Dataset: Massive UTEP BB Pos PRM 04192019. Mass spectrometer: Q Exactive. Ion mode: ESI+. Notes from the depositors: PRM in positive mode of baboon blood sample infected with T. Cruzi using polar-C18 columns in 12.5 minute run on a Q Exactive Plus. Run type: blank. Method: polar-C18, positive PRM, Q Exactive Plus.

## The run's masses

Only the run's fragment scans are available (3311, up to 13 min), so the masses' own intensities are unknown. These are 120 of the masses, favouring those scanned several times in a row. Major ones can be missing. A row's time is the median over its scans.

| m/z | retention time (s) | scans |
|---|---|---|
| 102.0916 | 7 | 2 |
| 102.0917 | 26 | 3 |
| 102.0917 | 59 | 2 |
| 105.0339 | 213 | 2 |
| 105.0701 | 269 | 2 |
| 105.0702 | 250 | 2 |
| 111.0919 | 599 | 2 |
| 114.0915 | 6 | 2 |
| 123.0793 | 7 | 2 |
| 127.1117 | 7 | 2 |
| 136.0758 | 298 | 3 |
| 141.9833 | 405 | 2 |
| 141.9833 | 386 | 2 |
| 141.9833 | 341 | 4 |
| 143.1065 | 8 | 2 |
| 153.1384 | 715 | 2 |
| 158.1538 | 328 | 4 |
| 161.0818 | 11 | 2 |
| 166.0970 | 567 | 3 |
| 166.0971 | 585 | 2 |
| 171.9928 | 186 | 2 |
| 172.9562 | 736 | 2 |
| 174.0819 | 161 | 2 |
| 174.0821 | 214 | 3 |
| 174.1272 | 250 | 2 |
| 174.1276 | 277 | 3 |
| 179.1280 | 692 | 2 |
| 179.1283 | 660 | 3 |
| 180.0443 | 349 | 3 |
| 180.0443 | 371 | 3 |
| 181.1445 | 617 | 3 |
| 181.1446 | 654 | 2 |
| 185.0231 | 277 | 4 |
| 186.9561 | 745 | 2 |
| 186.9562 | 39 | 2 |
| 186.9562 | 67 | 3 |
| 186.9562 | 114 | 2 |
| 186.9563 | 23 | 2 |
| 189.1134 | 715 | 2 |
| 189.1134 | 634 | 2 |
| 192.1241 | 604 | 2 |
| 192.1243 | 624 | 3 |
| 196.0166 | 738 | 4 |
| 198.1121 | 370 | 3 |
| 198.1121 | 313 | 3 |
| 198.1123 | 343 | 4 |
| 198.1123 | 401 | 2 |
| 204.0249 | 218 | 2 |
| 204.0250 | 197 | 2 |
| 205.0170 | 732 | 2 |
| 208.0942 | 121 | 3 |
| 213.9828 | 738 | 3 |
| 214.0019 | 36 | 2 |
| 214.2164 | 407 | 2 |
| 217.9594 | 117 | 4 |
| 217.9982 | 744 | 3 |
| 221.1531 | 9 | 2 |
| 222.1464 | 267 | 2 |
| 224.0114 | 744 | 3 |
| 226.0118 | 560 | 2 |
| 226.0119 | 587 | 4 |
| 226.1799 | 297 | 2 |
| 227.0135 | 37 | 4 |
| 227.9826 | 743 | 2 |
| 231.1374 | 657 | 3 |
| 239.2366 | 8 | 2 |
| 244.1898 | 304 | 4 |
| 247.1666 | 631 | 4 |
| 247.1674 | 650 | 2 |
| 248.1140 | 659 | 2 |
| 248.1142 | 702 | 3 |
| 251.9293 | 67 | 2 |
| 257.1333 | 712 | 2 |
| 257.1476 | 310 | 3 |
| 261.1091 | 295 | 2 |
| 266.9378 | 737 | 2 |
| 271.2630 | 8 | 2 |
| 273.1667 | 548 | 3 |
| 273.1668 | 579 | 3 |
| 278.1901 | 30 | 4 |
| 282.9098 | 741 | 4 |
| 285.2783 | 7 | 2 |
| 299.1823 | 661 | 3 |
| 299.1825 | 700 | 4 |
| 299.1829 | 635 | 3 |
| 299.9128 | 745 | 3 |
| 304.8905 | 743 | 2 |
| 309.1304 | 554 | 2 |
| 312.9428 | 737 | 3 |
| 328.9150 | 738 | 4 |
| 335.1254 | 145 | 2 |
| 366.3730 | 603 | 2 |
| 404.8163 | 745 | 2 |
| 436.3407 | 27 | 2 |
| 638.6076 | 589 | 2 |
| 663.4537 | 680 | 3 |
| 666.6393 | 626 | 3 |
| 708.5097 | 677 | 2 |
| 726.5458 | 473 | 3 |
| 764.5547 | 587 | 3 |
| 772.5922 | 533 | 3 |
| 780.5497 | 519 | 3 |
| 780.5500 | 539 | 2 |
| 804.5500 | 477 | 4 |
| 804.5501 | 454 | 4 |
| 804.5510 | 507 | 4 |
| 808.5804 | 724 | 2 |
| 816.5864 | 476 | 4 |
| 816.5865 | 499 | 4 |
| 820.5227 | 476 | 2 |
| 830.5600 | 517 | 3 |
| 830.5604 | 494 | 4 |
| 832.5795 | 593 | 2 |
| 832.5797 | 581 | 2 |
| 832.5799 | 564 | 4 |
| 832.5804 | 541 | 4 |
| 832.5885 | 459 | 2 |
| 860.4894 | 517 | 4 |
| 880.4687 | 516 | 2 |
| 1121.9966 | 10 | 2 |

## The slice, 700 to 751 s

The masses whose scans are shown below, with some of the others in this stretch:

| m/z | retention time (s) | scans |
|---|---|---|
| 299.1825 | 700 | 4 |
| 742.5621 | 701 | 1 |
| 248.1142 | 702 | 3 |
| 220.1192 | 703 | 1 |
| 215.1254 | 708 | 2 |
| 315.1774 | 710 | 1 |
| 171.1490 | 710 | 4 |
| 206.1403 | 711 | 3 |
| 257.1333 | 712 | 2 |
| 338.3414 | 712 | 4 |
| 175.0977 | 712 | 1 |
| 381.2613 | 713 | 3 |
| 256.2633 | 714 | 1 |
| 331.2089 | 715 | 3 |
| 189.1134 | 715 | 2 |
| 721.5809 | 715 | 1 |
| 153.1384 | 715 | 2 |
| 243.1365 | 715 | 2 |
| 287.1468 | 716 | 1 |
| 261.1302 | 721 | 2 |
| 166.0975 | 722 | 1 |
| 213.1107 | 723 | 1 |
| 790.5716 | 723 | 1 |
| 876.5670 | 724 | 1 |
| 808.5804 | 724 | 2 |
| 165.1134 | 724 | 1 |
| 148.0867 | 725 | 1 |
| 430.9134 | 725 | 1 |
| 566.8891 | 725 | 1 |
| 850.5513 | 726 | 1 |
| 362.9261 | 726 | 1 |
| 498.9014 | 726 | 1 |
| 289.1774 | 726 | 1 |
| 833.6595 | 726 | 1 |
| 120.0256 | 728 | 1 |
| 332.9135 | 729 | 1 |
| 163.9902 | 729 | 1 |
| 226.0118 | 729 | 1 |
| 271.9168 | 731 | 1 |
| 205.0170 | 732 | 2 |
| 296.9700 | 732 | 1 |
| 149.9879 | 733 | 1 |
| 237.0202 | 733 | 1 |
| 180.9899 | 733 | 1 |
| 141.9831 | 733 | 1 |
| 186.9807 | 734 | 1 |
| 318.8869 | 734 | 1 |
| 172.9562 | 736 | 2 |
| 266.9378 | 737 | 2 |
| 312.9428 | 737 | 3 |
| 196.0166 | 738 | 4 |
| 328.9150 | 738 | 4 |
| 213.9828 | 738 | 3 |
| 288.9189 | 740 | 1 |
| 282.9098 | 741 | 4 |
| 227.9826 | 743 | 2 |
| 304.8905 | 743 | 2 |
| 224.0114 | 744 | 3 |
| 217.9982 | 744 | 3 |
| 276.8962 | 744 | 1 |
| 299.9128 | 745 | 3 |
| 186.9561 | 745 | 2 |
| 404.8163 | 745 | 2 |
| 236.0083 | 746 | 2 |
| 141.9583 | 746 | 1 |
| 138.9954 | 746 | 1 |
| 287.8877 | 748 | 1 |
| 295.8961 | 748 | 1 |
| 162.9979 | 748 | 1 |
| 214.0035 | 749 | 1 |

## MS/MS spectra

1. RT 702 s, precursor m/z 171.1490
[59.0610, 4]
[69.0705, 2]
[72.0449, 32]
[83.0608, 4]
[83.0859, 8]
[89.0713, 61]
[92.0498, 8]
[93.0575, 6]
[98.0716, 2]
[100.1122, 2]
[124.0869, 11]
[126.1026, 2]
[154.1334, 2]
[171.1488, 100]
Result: Tentatively 3-Cyclohexyl-1,1-dimethylurea, CN(C)C(=O)NC1CCCCC1 or a related isomer (C9H18N2O, [M+H]+). Confidence 0.54.
Fragment ions:
  m/z 59.0610 C2H7N2+
  m/z 69.0705 C5H9+
  m/z 72.0449 C3H6NO+
  m/z 83.0608 C4H7N2+
  m/z 83.0859 C6H11+
  m/z 89.0713 C3H9N2O+
  m/z 92.0498 C6H6N+
  m/z 93.0575 C6H7N+•
  m/z 171.1488 C9H19N2O+ (precursor)
Ranked candidates for C9H18N2O [M+H]+:
  3-Cyclohexyl-1,1-dimethylurea, CN(C)C(=O)NC1CCCCC1, p=31%
  other, p=69%

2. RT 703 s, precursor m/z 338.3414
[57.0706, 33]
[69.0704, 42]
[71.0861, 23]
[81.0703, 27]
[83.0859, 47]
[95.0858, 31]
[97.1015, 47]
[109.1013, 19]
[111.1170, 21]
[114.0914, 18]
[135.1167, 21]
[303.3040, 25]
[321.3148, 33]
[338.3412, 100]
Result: C22H44NO+; most likely C22H43NO as [M+H]+. No structure assigned. Confidence 0.94. Class: Fatty Acyls.
Fragment ions:
  m/z 57.0706 C4H9+
  m/z 69.0704 C5H9+
  m/z 71.0861 C5H11+
  m/z 81.0703 C6H9+
  m/z 83.0859 C6H11+
  m/z 95.0858 C7H11+
  m/z 97.1015 C7H13+
  m/z 109.1013 C8H13+
  m/z 111.1170 C8H15+
  m/z 114.0914 C6H12NO+
  m/z 135.1167 C10H15+
  m/z 303.3040 C22H39+
  m/z 321.3148 C22H41O+
  m/z 338.3412 C22H44NO+ (precursor)

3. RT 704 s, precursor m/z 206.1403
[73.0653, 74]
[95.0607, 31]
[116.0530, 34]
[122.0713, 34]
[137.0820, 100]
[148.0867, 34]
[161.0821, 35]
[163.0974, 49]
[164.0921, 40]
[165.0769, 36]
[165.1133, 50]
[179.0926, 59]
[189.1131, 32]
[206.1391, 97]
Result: Best ion formula, uncertain: C10H16N5+. Confidence 0.68.
Fragment ions:
  m/z 95.0607 C5H7N2+
  m/z 122.0713 C6H8N3+
  m/z 137.0820 C6H9N4+
  m/z 148.0867 C8H10N3+
  m/z 161.0821 C8H9N4+
  m/z 163.0974 C8H11N4+
  m/z 165.1133 C8H13N4+
  m/z 189.1131 C10H13N4+
  m/z 206.1391 C10H16N5+ (precursor)

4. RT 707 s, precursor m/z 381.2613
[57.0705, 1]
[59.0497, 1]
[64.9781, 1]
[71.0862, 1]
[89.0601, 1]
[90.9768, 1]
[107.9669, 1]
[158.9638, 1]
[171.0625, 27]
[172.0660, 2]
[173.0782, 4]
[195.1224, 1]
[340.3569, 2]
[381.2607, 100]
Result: Best ion formula, uncertain: C20H38NaO5+. Confidence 0.67.
Fragment ions:
  m/z 171.0625 C6H12NaO4+
  m/z 173.0782 C6H14NaO4+
  m/z 381.2607 C20H38NaO5+ (precursor)

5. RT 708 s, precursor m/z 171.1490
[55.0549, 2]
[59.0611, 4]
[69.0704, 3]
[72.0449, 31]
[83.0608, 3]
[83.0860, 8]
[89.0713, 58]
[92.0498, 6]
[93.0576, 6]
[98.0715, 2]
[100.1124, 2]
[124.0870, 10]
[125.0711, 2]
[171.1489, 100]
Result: Tentatively 3-Cyclohexyl-1,1-dimethylurea, CN(C)C(=O)NC1CCCCC1 or a related isomer (C9H18N2O, [M+H]+). Confidence 0.54.
Fragment ions:
  m/z 59.0611 C2H7N2+
  m/z 69.0704 C5H9+
  m/z 72.0449 C3H6NO+
  m/z 83.0608 C4H7N2+
  m/z 83.0860 C6H11+
  m/z 89.0713 C3H9N2O+
  m/z 92.0498 C6H6N+
  m/z 100.1124 C6H14N+
  m/z 171.1489 C9H19N2O+ (precursor)
Ranked candidates for C9H18N2O [M+H]+:
  3-Cyclohexyl-1,1-dimethylurea, CN(C)C(=O)NC1CCCCC1, p=31%
  other, p=69%

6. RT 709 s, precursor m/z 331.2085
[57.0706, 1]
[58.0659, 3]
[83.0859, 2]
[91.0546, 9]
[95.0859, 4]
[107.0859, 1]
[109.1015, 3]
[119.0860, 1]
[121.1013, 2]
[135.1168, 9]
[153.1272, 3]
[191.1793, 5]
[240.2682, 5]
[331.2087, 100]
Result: Small ions: 135.1168 C10H15+, 121.1013 C9H13+, 119.0860 C9H11+, 109.1015 C8H13+, 107.0859 C8H11+, 95.0859 C7H11+, 91.0546 C7H7+, 83.0859 C6H11+, 58.0659 C3H8N+, 57.0706 C4H9+. No confident formula. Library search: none.

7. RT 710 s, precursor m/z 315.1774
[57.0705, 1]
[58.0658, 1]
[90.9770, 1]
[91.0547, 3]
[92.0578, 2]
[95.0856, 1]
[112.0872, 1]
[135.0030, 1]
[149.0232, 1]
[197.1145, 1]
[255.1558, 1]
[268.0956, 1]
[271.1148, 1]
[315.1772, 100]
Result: Losses from the precursor: C2H4O2 to 255.1558. Small ions: 95.0856 C7H11+, 91.0547 C7H7+, 58.0658 C3H8N+, 57.0705 C4H9+. No confident formula. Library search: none.

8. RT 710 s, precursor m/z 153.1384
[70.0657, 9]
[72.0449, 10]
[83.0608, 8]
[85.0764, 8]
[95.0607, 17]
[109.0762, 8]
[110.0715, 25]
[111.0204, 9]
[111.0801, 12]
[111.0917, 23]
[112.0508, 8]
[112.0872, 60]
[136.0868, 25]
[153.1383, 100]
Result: Ion formula C9H17N2+; adduct and structure open.

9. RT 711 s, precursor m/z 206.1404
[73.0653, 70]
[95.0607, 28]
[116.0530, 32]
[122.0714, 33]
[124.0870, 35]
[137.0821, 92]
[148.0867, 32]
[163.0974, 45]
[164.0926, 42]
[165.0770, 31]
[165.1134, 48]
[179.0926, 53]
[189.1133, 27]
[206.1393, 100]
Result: Best ion formula, uncertain: C10H16N5+. Confidence 0.68.
Fragment ions:
  m/z 95.0607 C5H7N2+
  m/z 122.0714 C6H8N3+
  m/z 124.0870 C6H10N3+
  m/z 137.0821 C6H9N4+
  m/z 148.0867 C8H10N3+
  m/z 163.0974 C8H11N4+
  m/z 164.0926 C7H10N5+
  m/z 165.1134 C8H13N4+
  m/z 189.1133 C10H13N4+
  m/z 206.1393 C10H16N5+ (precursor)

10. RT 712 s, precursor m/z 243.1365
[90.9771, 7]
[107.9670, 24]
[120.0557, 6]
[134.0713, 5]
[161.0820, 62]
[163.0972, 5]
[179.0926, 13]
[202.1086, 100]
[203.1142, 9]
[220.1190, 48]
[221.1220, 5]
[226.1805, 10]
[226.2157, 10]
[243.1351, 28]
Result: Best ion formula, uncertain: C12H15N6+. Another ion of the same compound would help confirm this. Confidence 0.89.
Fragment ions:
  m/z 120.0557 C6H6N3+
  m/z 134.0713 C7H8N3+
  m/z 161.0820 C8H9N4+
  m/z 163.0972 C8H11N4+
  m/z 202.1086 C10H12N5+
  m/z 243.1351 C12H15N6+ (precursor)

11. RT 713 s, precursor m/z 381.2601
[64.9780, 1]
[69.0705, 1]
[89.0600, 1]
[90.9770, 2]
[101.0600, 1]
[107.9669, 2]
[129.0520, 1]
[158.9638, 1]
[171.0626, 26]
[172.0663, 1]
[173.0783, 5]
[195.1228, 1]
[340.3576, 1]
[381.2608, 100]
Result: Best ion formula, uncertain: C20H38NaO5+. Confidence 0.67.
Fragment ions:
  m/z 171.0626 C6H12NaO4+
  m/z 173.0783 C6H14NaO4+
  m/z 381.2608 C20H38NaO5+ (precursor)

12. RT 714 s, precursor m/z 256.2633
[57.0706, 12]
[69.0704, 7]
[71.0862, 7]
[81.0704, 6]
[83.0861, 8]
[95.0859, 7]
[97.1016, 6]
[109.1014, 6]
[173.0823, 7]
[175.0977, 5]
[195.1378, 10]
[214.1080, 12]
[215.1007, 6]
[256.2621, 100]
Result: Best ion formula, uncertain: C16H34NO+.

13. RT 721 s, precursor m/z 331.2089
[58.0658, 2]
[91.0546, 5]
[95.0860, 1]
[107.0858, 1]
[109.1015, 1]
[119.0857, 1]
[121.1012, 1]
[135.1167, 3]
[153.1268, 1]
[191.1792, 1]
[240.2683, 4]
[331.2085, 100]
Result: Best ion formula, uncertain: C13H27N6O4+. This spectrum alone may not be enough to confirm it. Confidence 0.70.
Fragment ions:
  m/z 58.0658 C3H8N+
  m/z 91.0546 C7H7+
  m/z 95.0860 C7H11+
  m/z 107.0858 C8H11+
  m/z 109.1015 C8H13+
  m/z 119.0857 C9H11+
  m/z 121.1012 C9H13+
  m/z 331.2085 C13H27N6O4+ (precursor)

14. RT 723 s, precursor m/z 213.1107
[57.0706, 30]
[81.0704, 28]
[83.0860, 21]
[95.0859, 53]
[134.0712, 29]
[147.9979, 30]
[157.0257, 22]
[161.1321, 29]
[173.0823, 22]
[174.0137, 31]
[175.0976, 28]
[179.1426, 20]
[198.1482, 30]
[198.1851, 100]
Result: Best ion formula, uncertain: C11H17O4+. This spectrum alone may not be enough to confirm it. Some main peaks are unassigned, so the spectrum may be mixed.

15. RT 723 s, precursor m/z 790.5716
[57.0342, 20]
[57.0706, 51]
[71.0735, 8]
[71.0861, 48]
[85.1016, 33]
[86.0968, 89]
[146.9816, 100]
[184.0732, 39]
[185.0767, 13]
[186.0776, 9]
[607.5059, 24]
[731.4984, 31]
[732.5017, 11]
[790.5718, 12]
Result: A weak lead: PC O-36:4, C44H82NO7P, [M+Na]+. Confidence 0.55.
Fragment ions:
  m/z 57.0342 C3H5O+
  m/z 57.0706 C4H9+
  m/z 71.0861 C5H11+
  m/z 85.1016 C6H13+
  m/z 86.0968 C5H12N+
  m/z 146.9816 C2H5NaO4P+
  m/z 731.4984 C41H73NaO7P+
  m/z 790.5718 C44H82NNaO7P+ (precursor)

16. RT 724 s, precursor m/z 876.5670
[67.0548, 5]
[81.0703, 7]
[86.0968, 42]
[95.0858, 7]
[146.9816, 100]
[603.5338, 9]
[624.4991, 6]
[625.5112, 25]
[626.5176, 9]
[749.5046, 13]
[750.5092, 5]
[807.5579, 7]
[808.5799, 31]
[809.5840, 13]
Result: Small ions: 95.0858 C7H11+, 86.0968 C5H12N+, 81.0703 C6H9+. No confident formula. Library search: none.

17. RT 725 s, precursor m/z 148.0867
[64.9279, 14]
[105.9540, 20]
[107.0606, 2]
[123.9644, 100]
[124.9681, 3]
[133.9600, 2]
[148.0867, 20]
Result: Ion formula C8H10N3+; adduct and structure open. Possibly formed in the source. Some main peaks are unassigned, so the spectrum may be mixed.

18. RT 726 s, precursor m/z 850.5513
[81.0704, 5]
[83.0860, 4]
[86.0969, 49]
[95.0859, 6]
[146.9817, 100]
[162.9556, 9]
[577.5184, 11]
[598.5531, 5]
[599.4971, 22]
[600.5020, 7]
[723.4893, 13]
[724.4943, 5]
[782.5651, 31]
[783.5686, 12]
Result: Small ions: 95.0859 C7H11+, 86.0969 C5H12N+. No confident formula. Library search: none.

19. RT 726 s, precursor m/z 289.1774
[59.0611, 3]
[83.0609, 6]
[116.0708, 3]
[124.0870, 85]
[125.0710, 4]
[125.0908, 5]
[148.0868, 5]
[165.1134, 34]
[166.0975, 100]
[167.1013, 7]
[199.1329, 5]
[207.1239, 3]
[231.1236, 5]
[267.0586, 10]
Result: Small ions: 83.0609 C4H7N2+. Candidate ion formulas, none certain: C14H21N6O+, score 0.16. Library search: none.

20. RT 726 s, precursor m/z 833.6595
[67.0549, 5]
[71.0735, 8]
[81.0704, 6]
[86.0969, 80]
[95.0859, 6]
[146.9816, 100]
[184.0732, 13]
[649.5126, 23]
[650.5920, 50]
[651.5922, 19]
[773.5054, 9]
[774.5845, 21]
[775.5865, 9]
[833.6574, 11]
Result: Losses from the precursor: C3H9N to 774.5845. Small ions: 95.0859 C7H11+, 86.0969 C5H12N+, 81.0704 C6H9+. No confident formula. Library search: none.

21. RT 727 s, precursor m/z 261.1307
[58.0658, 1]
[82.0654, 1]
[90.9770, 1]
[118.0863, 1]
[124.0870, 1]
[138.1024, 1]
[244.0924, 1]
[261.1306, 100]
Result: Best ion formula, uncertain: C10H22NaO6+. Another ion of the same compound would help confirm this.

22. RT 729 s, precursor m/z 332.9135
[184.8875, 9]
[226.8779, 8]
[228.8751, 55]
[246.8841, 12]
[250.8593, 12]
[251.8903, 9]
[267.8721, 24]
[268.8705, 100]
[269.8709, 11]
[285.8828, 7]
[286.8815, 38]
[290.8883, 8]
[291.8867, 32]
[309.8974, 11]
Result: Likely inorganic or metal-containing ion. Confidence 0.80.

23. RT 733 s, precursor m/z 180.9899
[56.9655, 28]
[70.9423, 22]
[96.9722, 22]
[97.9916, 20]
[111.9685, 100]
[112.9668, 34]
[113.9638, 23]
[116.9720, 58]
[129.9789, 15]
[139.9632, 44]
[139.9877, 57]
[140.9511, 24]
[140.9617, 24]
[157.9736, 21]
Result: Likely inorganic or metal-containing ion. Confidence 0.80.

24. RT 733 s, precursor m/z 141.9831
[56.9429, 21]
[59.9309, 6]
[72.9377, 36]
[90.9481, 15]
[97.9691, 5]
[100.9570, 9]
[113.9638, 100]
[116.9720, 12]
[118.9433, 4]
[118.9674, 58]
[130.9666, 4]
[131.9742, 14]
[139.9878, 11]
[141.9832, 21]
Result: Likely inorganic or metal-containing ion. Confidence 0.80.

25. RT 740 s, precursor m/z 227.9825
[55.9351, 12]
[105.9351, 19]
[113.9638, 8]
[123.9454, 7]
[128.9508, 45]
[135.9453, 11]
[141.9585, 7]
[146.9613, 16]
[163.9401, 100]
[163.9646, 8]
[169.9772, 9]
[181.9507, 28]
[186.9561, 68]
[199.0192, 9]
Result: Likely inorganic or metal-containing ion. Confidence 0.80.

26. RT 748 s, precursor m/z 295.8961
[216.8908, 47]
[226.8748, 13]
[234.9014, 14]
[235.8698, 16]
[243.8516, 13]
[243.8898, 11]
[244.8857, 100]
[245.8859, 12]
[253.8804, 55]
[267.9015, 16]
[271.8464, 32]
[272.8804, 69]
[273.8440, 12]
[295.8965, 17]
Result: Likely inorganic or metal-containing ion. Confidence 0.80.

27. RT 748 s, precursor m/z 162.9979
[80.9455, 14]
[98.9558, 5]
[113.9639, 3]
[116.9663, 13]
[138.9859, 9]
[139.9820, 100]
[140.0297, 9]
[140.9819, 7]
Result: Likely inorganic or metal-containing ion. Confidence 0.80.

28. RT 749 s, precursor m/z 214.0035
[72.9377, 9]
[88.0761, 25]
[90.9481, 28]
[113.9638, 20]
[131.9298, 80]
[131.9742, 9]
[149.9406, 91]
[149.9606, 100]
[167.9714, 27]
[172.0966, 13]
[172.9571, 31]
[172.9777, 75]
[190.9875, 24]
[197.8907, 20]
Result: No confident formula. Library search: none.

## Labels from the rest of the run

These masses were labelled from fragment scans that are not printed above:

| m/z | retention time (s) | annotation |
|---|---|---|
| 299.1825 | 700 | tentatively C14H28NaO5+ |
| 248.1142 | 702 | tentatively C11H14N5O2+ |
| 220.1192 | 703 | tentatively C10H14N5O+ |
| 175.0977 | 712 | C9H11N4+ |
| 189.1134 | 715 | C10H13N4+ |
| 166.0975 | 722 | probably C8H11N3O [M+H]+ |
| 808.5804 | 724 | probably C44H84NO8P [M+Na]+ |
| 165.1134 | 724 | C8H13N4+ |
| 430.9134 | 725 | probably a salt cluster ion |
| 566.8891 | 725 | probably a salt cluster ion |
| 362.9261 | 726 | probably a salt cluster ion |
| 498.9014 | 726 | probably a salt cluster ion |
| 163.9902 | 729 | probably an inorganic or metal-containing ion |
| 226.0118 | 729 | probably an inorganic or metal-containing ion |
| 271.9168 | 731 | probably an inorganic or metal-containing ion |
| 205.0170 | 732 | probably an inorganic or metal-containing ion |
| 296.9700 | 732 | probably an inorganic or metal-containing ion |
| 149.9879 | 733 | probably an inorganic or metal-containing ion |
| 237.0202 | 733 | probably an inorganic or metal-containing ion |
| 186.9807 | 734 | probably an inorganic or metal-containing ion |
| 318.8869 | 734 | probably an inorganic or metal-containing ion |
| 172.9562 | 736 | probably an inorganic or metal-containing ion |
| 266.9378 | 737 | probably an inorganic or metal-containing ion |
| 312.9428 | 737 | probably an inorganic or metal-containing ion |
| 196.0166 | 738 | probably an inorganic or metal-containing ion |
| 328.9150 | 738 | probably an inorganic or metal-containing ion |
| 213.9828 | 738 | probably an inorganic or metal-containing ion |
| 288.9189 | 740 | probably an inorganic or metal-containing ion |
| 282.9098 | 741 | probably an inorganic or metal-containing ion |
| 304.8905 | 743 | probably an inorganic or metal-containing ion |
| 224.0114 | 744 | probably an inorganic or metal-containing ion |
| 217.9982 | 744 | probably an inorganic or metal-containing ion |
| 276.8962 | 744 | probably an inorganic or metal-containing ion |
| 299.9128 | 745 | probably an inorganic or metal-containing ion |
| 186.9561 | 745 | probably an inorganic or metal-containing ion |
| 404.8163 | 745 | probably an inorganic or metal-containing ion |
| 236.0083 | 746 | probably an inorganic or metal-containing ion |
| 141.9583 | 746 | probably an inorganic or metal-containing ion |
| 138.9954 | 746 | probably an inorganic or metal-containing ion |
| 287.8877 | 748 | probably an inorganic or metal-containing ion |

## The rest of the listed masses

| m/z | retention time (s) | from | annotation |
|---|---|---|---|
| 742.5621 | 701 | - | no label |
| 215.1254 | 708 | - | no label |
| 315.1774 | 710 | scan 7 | no label |
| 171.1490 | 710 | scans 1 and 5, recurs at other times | tentatively 3-Cyclohexyl-1,1-dimethylurea or an isomer, C9H18N2O [M+H]+ (perhaps background, or a peak's tail) |
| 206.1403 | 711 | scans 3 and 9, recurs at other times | tentatively C10H16N5+ (perhaps background, or a peak's tail) |
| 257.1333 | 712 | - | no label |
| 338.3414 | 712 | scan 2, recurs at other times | probably C22H43NO [M+H]+ (perhaps background, or a peak's tail) |
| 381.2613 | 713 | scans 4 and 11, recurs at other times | tentatively C20H38NaO5+ (perhaps background, or a peak's tail) |
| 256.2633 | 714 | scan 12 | tentatively C16H34NO+ |
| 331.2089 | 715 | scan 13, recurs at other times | tentatively C13H27N6O4+ (perhaps background, or a peak's tail) |
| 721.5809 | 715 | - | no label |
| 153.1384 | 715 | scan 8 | probably C9H17N2+ |
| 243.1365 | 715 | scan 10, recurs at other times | tentatively C12H15N6+ (perhaps background, or a peak's tail) |
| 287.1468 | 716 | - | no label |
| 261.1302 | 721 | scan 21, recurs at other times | tentatively C10H22NaO6+ (perhaps background, or a peak's tail) |
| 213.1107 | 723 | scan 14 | tentatively C11H17O4+ (the spectrum may be mixed) |
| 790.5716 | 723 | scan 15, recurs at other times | tentatively PC O-36:4, C44H82NO7P [M+Na]+ (perhaps background, or a peak's tail) |
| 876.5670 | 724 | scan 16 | no label |
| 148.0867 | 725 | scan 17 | probably C8H10N3+ (the spectrum may be mixed) |
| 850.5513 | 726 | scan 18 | no label |
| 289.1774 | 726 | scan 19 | no label |
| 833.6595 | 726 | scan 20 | no label |
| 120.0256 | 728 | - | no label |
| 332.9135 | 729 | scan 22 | probably an inorganic or metal-containing ion |
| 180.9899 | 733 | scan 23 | probably an inorganic or metal-containing ion |
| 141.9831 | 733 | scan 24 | probably an inorganic or metal-containing ion |
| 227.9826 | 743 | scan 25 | probably an inorganic or metal-containing ion |
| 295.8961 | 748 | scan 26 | probably an inorganic or metal-containing ion |
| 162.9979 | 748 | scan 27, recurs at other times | probably an inorganic or metal-containing ion (perhaps background, or a peak's tail) |
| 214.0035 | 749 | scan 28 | no label |